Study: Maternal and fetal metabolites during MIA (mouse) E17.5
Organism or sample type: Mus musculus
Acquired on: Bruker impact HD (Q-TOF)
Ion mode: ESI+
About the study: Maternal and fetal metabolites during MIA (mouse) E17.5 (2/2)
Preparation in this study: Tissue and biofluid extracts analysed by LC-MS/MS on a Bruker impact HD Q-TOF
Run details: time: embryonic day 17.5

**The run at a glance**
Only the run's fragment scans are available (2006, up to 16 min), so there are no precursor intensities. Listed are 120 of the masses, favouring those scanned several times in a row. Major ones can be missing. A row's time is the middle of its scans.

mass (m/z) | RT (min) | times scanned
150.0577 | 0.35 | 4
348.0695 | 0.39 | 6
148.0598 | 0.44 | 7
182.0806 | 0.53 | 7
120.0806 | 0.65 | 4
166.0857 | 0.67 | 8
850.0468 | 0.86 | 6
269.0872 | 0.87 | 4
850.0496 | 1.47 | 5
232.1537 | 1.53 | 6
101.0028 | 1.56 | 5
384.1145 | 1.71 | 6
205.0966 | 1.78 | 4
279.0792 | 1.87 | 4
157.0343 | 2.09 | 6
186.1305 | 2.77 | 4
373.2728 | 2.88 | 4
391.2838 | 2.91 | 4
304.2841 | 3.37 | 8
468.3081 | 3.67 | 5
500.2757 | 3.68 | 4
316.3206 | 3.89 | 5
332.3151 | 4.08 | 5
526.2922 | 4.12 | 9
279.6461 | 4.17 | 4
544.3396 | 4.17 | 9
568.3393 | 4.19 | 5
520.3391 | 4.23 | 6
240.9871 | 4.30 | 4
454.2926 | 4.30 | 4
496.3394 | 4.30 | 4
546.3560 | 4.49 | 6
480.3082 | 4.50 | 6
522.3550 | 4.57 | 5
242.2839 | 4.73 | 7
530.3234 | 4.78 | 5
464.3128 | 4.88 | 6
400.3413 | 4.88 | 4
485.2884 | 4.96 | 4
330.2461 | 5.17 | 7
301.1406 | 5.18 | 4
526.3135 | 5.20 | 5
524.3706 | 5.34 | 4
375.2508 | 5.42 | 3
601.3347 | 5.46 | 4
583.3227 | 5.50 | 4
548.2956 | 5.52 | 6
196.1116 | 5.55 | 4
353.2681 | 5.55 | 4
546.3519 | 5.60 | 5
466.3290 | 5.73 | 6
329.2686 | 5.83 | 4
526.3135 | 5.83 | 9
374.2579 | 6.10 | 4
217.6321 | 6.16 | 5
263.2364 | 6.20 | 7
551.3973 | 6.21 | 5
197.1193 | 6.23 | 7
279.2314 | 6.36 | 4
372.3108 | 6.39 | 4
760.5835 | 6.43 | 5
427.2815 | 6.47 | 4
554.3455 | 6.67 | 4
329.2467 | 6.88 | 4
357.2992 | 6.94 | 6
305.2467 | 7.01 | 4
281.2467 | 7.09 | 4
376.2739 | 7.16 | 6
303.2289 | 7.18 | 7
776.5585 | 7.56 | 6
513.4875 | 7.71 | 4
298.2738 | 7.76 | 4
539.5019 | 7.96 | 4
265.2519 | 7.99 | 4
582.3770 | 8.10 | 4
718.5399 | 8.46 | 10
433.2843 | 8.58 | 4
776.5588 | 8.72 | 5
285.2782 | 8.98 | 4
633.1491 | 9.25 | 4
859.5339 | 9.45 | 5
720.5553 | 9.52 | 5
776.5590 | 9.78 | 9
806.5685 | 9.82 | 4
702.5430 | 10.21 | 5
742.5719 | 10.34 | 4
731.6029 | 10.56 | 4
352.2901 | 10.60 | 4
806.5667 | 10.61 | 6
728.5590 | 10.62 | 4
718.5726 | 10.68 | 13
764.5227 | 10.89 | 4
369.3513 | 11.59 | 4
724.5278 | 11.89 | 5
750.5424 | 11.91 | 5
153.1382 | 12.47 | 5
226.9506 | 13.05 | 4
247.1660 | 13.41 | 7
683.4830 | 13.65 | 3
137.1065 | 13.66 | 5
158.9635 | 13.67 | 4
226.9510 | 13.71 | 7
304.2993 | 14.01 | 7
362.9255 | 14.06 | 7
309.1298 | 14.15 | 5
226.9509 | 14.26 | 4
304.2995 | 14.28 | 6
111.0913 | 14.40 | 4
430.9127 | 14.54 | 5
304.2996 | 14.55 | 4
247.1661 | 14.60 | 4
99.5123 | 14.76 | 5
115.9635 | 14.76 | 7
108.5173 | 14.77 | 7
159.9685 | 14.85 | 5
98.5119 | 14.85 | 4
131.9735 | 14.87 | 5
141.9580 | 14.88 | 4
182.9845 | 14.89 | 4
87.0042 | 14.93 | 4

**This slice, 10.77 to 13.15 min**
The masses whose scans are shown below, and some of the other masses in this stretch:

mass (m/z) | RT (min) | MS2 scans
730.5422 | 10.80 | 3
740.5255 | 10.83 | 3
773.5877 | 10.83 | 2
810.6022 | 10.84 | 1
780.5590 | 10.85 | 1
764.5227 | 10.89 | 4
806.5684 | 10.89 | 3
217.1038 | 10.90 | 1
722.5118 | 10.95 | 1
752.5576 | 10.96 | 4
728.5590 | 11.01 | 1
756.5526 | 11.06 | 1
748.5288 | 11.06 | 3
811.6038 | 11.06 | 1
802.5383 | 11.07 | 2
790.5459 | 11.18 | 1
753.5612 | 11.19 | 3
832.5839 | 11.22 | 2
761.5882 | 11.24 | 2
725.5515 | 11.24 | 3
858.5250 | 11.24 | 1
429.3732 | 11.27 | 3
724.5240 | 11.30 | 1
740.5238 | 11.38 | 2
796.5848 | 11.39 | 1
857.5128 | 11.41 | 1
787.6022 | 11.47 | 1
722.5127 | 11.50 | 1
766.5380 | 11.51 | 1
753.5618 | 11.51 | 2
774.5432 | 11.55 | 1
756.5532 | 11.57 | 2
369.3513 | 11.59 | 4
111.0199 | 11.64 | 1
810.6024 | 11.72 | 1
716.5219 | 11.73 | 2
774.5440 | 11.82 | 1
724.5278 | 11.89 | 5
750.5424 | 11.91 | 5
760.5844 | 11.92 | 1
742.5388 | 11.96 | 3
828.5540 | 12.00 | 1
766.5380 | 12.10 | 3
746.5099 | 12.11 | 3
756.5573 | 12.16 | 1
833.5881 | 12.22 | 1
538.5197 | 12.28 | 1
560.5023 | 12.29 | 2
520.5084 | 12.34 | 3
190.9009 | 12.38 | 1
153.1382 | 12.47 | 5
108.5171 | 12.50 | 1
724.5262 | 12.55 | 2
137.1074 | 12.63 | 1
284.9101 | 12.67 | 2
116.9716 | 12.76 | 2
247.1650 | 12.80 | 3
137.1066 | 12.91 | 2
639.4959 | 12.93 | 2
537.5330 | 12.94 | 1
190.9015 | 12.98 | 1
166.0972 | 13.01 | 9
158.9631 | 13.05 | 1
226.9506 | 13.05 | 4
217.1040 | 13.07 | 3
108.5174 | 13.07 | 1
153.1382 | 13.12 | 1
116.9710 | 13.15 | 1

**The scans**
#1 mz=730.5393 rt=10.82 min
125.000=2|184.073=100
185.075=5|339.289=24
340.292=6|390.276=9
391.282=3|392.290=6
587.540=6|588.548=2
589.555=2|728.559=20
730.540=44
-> Lipid: PC 32:2 (C40H76NO8P, [M+H]+).
Peak assignments: 184.073 C5H15NO4P+ | 339.289 C21H39O3+ | 392.290 C20H43NO4P+ | 587.540 C39H71O3+ | 730.540 C40H77NO8P+ (precursor)

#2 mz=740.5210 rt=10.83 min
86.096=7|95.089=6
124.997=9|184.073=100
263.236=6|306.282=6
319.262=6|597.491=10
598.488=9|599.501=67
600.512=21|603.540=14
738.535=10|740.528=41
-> The ion is C41H75NO8P+. Likely class: Glycerophospholipids.
Peak assignments: 86.096 C5H12N+ | 184.073 C5H15NO4P+ | 263.236 C18H31O+ | 319.262 C21H35O2+ | 599.501 C39H67O4+ | 600.512 C35H71NO4P+ | 740.528 C41H75NO8P+ (precursor)

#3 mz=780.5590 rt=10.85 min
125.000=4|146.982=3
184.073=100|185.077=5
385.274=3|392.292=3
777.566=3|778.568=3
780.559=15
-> C44H79NO8P+; most likely C44H78NO8P as [M+H]+. No structure assigned. Likely class: Glycerophospholipids.
Peak assignments: 184.073 C5H15NO4P+ | 780.559 C44H79NO8P+ (precursor)

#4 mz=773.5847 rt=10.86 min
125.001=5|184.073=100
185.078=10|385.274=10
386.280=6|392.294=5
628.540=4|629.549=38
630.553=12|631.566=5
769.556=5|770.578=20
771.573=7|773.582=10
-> Ion formula probably C43H83NO8P+.

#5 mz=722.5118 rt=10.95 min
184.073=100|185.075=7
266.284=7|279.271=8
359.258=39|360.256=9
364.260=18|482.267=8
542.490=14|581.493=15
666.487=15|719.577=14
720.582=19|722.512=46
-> Ion formula probably C41H73NO7P+. Likely class: Glycerophospholipids.
Peak assignments: 184.073 C5H15NO4P+ | 266.284 C18H36N+ | 359.258 C23H35O3+ | 482.267 C25H41NO6P+ | 542.490 C36H64NO2+ | 581.493 C39H65O3+ | 666.487 C38H69NO6P+ (loss of C3H4O) | 722.512 C41H73NO7P+ (precursor)

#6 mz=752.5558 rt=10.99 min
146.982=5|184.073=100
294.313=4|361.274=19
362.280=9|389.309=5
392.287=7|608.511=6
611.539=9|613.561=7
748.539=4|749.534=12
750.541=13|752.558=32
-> The ion is C43H79NO7P+. Likely class: Glycerophospholipids. This scan alone may not settle the call.
Peak assignments: 184.073 C5H15NO4P+ | 361.274 C23H37O3+ | 611.539 C41H71O3+ | 752.558 C43H79NO7P+ (precursor)

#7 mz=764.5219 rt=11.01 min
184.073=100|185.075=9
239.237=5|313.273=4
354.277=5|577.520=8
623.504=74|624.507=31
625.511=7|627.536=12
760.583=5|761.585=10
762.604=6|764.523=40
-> The ion is C43H75NO8P+. Likely class: Glycerophospholipids.
Peak assignments: 184.073 C5H15NO4P+ | 239.237 C16H31O+ | 313.273 C19H37O3+ | 623.504 C41H67O4+ | 764.523 C43H75NO8P+ (precursor)

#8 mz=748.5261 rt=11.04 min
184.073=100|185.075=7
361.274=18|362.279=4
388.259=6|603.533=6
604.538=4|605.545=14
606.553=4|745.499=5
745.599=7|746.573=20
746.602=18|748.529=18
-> Ion formula probably C43H75NO7P+. Likely class: Glycerophospholipids.
Peak assignments: 184.073 C5H15NO4P+ | 361.274 C23H37O3+ | 388.259 C20H39NO4P+ | 603.533 C39H71O4+ | 605.545 C39H73O4+ | 748.529 C43H75NO7P+ (precursor)

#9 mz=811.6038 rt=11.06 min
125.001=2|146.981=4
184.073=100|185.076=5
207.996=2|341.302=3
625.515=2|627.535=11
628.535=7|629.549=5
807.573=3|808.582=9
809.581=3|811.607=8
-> Lipid PC 38:4 (C46H84NO8P, [M+H]+); chains and positions are not fixed. The selected precursor is its M+1 isotope peak.

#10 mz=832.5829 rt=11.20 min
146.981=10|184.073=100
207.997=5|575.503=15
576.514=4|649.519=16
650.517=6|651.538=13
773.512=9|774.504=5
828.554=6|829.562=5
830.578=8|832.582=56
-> Probably PC 40:7, C48H82NO8P, as [M+H]+.
Peak assignments: 184.073 C5H15NO4P+ | 575.503 C37H67O4+ | 773.512 C45H74O8P+ (loss of C3H9N) | 774.504 C44H73NO8P+ (loss of C4H10) | 832.582 C48H83NO8P+ (precursor)

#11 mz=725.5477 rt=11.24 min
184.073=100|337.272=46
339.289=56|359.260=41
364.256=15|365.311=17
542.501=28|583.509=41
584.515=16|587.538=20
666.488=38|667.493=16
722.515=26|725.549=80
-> Formula: undetermined. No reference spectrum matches.

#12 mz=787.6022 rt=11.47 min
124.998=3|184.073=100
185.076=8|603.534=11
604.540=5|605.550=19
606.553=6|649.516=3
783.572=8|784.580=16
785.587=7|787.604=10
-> The ion is C44H85NO8P+. Likely class: Glycerophospholipids. The selected precursor is its M+1 isotope peak.

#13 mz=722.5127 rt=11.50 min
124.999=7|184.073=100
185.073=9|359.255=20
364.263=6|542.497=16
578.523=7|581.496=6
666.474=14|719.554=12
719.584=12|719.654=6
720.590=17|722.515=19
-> The ion is C41H73NO7P+. Likely class: Glycerophospholipids.
Peak assignments: 124.999 C2H6O4P+ | 184.073 C5H15NO4P+ | 359.255 C23H35O3+ | 364.263 C25H34NO+ | 722.515 C41H73NO7P+ (precursor)

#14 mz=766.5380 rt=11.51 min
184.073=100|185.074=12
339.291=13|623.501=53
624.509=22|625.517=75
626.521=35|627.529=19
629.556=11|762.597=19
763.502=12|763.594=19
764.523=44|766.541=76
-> The ion is C43H77NO8P+. Likely class: Glycerophospholipids.
Peak assignments: 184.073 C5H15NO4P+ | 339.291 C24H37N+• | 624.509 C37H71NO4P+ | 625.517 C41H69O4+ | 627.529 C41H71O4+ | 766.541 C43H77NO8P+ (precursor)

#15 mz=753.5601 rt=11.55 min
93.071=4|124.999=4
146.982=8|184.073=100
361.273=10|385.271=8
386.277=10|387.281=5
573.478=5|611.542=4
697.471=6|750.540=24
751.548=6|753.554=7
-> Ion formula probably C43H79NO7P+. The selected precursor is its M+1 isotope peak.

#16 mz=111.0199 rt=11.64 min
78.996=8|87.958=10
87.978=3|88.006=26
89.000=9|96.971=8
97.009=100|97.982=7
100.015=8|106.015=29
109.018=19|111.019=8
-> Ion formula probably C2H8O3P+. This scan alone may not settle the call.

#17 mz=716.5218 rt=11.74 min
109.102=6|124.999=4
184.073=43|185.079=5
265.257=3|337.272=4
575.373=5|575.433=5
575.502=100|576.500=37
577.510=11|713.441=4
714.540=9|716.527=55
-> Neutral losses: C2H8NO4P to 575.502. Fragments with one fitting formula: 109.102 C8H13+. Formula: undetermined. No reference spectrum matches.

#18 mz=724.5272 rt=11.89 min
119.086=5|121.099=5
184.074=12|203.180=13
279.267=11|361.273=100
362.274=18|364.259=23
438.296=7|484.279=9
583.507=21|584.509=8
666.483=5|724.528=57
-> The ion is C41H75NO7P+. Likely class: Glycerophospholipids.
Peak assignments: 184.074 C5H15NO4P+ | 279.267 C19H35O+ | 361.273 C23H37O3+ | 364.259 C18H39NO4P+ | 438.296 C21H45NO6P+ | 484.279 C25H43NO6P+ | 583.507 C39H67O3+ | 666.483 C38H69NO6P+ (loss of C3H6O) | 724.528 C41H75NO7P+ (precursor)

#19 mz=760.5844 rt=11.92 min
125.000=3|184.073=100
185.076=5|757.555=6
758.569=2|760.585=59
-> Level 3: PC 34:1 | C42H82NO8P | [M+H]+. Sum composition; the individual chains are not resolved.
Peak assignments: 184.073 C5H15NO4P+ | 760.585 C42H83NO8P+ (precursor)

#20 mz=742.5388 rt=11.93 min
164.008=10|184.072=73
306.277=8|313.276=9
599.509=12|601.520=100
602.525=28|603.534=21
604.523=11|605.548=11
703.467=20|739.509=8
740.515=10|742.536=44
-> The ion is C41H77NO8P+. Likely class: Glycerophospholipids.
Peak assignments: 184.072 C5H15NO4P+ | 306.277 C20H36NO+ | 601.520 C39H69O4+ | 603.534 C39H71O4+ | 605.548 C39H73O4+ | 742.536 C41H77NO8P+ (precursor)

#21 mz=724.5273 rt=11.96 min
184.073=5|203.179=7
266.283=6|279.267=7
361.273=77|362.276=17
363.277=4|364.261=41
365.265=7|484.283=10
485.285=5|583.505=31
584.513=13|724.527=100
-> The ion is C41H75NO7P+. Likely class: Glycerophospholipids.
Peak assignments: 184.073 C5H15NO4P+ | 203.179 C15H23+ | 266.283 C18H36N+ | 279.267 C19H35O+ | 361.273 C23H37O3+ | 583.505 C39H67O3+ | 584.513 C35H71NO3P+ | 724.527 C41H75NO7P+ (precursor)

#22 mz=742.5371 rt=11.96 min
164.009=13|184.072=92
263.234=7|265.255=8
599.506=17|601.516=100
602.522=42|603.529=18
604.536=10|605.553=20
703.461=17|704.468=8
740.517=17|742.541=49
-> The ion is C41H77NO8P+. Likely class: Glycerophospholipids.
Peak assignments: 184.072 C5H15NO4P+ | 601.516 C39H69O4+ | 603.529 C39H71O4+ | 742.541 C41H77NO8P+ (precursor)

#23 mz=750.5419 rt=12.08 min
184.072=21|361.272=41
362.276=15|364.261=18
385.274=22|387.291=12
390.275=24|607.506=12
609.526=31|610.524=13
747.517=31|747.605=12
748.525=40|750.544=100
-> The ion is C43H77NO7P+. Likely class: Glycerophospholipids.
Peak assignments: 184.072 C5H15NO4P+ | 361.272 C23H37O3+ | 387.291 C28H37N+• | 390.275 C20H41NO4P+ | 750.544 C43H77NO7P+ (precursor)

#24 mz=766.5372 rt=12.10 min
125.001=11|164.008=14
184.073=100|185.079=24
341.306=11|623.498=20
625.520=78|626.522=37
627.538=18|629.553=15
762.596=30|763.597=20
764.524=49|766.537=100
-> The ion is C43H77NO8P+. Likely class: Glycerophospholipids.
Peak assignments: 184.073 C5H15NO4P+ | 625.520 C41H69O4+ | 766.537 C43H77NO8P+ (precursor)

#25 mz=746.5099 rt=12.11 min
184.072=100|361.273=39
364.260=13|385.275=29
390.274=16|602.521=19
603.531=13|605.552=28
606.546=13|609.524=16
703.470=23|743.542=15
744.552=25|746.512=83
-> Ion formula probably C43H73NO7P+. Likely class: Glycerophospholipids.
Peak assignments: 184.072 C5H15NO4P+ | 361.273 C23H37O3+ | 390.274 C20H41NO4P+ | 602.521 C39H70O4+• | 603.531 C39H71O4+ | 605.552 C42H71NO+• | 609.524 C41H69O3+ | 703.470 C41H68O7P+ (loss of C2H5N) | 746.512 C43H73NO7P+ (precursor)

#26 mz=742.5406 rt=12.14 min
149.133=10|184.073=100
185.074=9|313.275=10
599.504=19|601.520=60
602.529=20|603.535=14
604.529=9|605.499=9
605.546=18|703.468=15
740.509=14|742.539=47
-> The ion is C41H77NO8P+. Likely class: Glycerophospholipids.
Peak assignments: 184.073 C5H15NO4P+ | 313.275 C22H35N+• | 599.504 C39H67O4+ | 601.520 C39H69O4+ | 603.535 C39H71O4+ | 604.529 C38H70NO4+ | 605.546 C39H73O4+ | 742.539 C41H77NO8P+ (precursor)

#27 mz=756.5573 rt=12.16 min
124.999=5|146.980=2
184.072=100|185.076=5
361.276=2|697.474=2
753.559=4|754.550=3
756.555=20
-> C42H79NO8P+; most likely C42H78NO8P as [M+H]+. No structure assigned. Likely class: Glycerophospholipids.
Peak assignments: 124.999 C2H6O4P+ | 184.072 C5H15NO4P+ | 756.555 C42H79NO8P+ (precursor)

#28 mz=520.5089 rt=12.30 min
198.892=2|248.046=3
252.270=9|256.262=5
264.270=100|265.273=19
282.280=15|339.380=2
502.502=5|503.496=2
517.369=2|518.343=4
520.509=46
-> Formula only (level 4): ion C34H66NO2+; adduct uncertain.
Peak assignments: 256.262 C16H34NO+ | 520.509 C34H66NO2+ (precursor)

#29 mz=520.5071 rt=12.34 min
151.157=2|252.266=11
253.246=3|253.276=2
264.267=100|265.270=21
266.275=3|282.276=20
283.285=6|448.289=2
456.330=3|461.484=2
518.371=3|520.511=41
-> The ion is best explained as C34H66NO2+.
Peak assignments: 252.266 C17H34N+ | 264.267 C18H34N+ | 520.511 C34H66NO2+ (precursor)

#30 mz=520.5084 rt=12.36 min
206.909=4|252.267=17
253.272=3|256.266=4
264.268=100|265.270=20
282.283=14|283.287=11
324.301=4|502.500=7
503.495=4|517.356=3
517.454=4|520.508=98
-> Cer 18:1;O2/16:0, C34H67NO3, [M+H-H2O]+; ceramide by its class-specific fragments. Double-bond positions are not determined.
Peak assignments: 252.267 C17H34N+ | 264.268 C18H34N+ | 520.508 C34H66NO2+ (precursor)

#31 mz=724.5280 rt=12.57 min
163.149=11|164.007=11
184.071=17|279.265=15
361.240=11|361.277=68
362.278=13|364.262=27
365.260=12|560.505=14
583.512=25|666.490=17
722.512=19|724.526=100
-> The ion is C41H75NO7P+. Likely class: Glycerophospholipids.
Peak assignments: 361.240 C25H31NO+• | 361.277 C26H35N+• | 364.262 C25H34NO+ | 724.526 C41H75NO7P+ (precursor)

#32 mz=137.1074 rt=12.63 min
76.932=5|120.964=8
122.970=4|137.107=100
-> Ion formula probably C8H13N2+. This scan alone may not settle the call.

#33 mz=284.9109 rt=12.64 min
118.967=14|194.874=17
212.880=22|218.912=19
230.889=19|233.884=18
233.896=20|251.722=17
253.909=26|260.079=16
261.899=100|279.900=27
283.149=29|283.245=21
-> Likely inorganic or metal-containing ion.

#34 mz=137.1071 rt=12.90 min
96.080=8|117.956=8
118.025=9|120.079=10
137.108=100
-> The ion is C8H13N2+.
Peak assignments: 96.080 C6H10N+ (loss of C2H3N) | 120.079 C8H10N+ (loss of NH3) | 137.108 C8H13N2+ (precursor)

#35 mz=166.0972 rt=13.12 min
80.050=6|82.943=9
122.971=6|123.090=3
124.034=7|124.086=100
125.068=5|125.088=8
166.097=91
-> C8H12N3O+; most likely C8H11N3O as [M+H]+. No structure assigned. Likely class: Organonitrogen compounds.
Peak assignments: 80.050 C5H6N+ (loss of C3H6N2O) | 124.086 C6H10N3+ (loss of C2H2O) | 166.097 C8H12N3O+ (precursor)
Chance of each structure for C8H11N3O [M+H]+: N-(4,6-dimethylpyrimidin-2-yl)acetamide, CC(=O)Nc1nc(C)cc(C)n1 0.05 | N-(2,5-dimethylpyrimidin-4-yl)acetamide, CC(=O)Nc1nc(C)ncc1C (in silico) 0.05 | not listed 0.90

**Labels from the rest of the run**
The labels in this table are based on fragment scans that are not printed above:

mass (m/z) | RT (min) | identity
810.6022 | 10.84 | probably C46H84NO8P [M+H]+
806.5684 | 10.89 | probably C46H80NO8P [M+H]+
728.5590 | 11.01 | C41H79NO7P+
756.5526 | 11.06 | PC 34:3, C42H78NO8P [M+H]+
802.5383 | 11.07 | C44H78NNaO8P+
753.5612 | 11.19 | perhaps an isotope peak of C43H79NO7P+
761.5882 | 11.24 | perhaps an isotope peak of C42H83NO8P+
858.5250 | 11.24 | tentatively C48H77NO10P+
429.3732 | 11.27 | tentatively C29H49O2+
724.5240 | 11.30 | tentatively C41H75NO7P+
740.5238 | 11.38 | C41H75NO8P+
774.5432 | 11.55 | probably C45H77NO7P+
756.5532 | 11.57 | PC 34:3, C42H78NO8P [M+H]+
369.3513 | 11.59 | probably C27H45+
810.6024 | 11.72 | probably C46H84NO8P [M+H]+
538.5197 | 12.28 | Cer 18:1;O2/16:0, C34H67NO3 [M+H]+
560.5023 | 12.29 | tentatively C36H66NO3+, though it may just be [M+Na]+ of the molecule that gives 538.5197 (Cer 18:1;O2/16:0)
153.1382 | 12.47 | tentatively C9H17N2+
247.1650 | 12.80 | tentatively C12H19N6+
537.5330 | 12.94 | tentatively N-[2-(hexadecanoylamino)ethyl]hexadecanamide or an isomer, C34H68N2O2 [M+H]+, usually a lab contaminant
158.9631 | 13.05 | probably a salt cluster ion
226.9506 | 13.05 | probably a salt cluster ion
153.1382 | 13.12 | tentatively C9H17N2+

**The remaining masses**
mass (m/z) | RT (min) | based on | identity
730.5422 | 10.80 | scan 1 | PC 32:2, C40H76NO8P [M+H]+
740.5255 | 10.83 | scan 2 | C41H75NO8P+
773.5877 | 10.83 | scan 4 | perhaps an isotope peak of C43H83NO8P+
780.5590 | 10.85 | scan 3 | probably C44H78NO8P [M+H]+
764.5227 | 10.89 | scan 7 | C43H75NO8P+
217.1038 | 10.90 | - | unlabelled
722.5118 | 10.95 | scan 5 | tentatively C41H73NO7P+
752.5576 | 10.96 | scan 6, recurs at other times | probably C43H79NO7P+ (perhaps background, or a peak's tail)
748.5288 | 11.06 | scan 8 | tentatively C43H75NO7P+
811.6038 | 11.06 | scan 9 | perhaps an isotope peak of C46H85NO8P+
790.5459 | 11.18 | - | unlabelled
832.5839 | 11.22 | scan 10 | likely PC 40:7, C48H82NO8P [M+H]+
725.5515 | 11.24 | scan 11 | unlabelled
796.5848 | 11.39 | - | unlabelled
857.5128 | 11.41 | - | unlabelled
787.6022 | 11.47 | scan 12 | perhaps an isotope peak of C44H85NO8P+
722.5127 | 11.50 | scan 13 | C41H73NO7P+
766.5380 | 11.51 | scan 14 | C43H77NO8P+
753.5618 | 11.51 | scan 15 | perhaps an isotope peak of C43H79NO7P+
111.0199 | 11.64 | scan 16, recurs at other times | tentatively C2H8O3P+ (perhaps background, or a peak's tail)
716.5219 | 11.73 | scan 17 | unlabelled
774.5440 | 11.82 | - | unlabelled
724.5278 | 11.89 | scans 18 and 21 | C41H75NO7P+
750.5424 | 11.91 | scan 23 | C43H77NO7P+
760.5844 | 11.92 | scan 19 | PC 34:1, C42H82NO8P [M+H]+
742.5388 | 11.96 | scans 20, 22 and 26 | C41H77NO8P+
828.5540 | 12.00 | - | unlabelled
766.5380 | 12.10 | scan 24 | C43H77NO8P+
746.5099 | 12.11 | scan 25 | tentatively C43H73NO7P+
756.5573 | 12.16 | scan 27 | probably C42H78NO8P [M+H]+
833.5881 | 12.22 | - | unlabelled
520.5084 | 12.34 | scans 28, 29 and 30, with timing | probably [M+H-H2O]+ of the molecule that gives 538.5197 (Cer 18:1;O2/16:0)
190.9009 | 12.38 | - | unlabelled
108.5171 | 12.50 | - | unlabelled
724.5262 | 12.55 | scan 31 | C41H75NO7P+
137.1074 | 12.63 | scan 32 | tentatively C8H13N2+
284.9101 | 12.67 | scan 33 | probably an inorganic or metal-containing ion
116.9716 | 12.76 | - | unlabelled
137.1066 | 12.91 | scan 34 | C8H13N2+
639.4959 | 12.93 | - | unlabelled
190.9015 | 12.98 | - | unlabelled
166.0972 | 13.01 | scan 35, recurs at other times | probably C8H11N3O [M+H]+ (perhaps background, or a peak's tail)
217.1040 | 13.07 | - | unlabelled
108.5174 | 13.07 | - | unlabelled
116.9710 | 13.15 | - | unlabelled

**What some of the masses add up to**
- At 12.28 min, 2 masses probably come from one molecule, Cer 18:1;O2/16:0 (C34H67NO3): 538.5197 [M+H]+ and 520.5084 [M+H-H2O]+.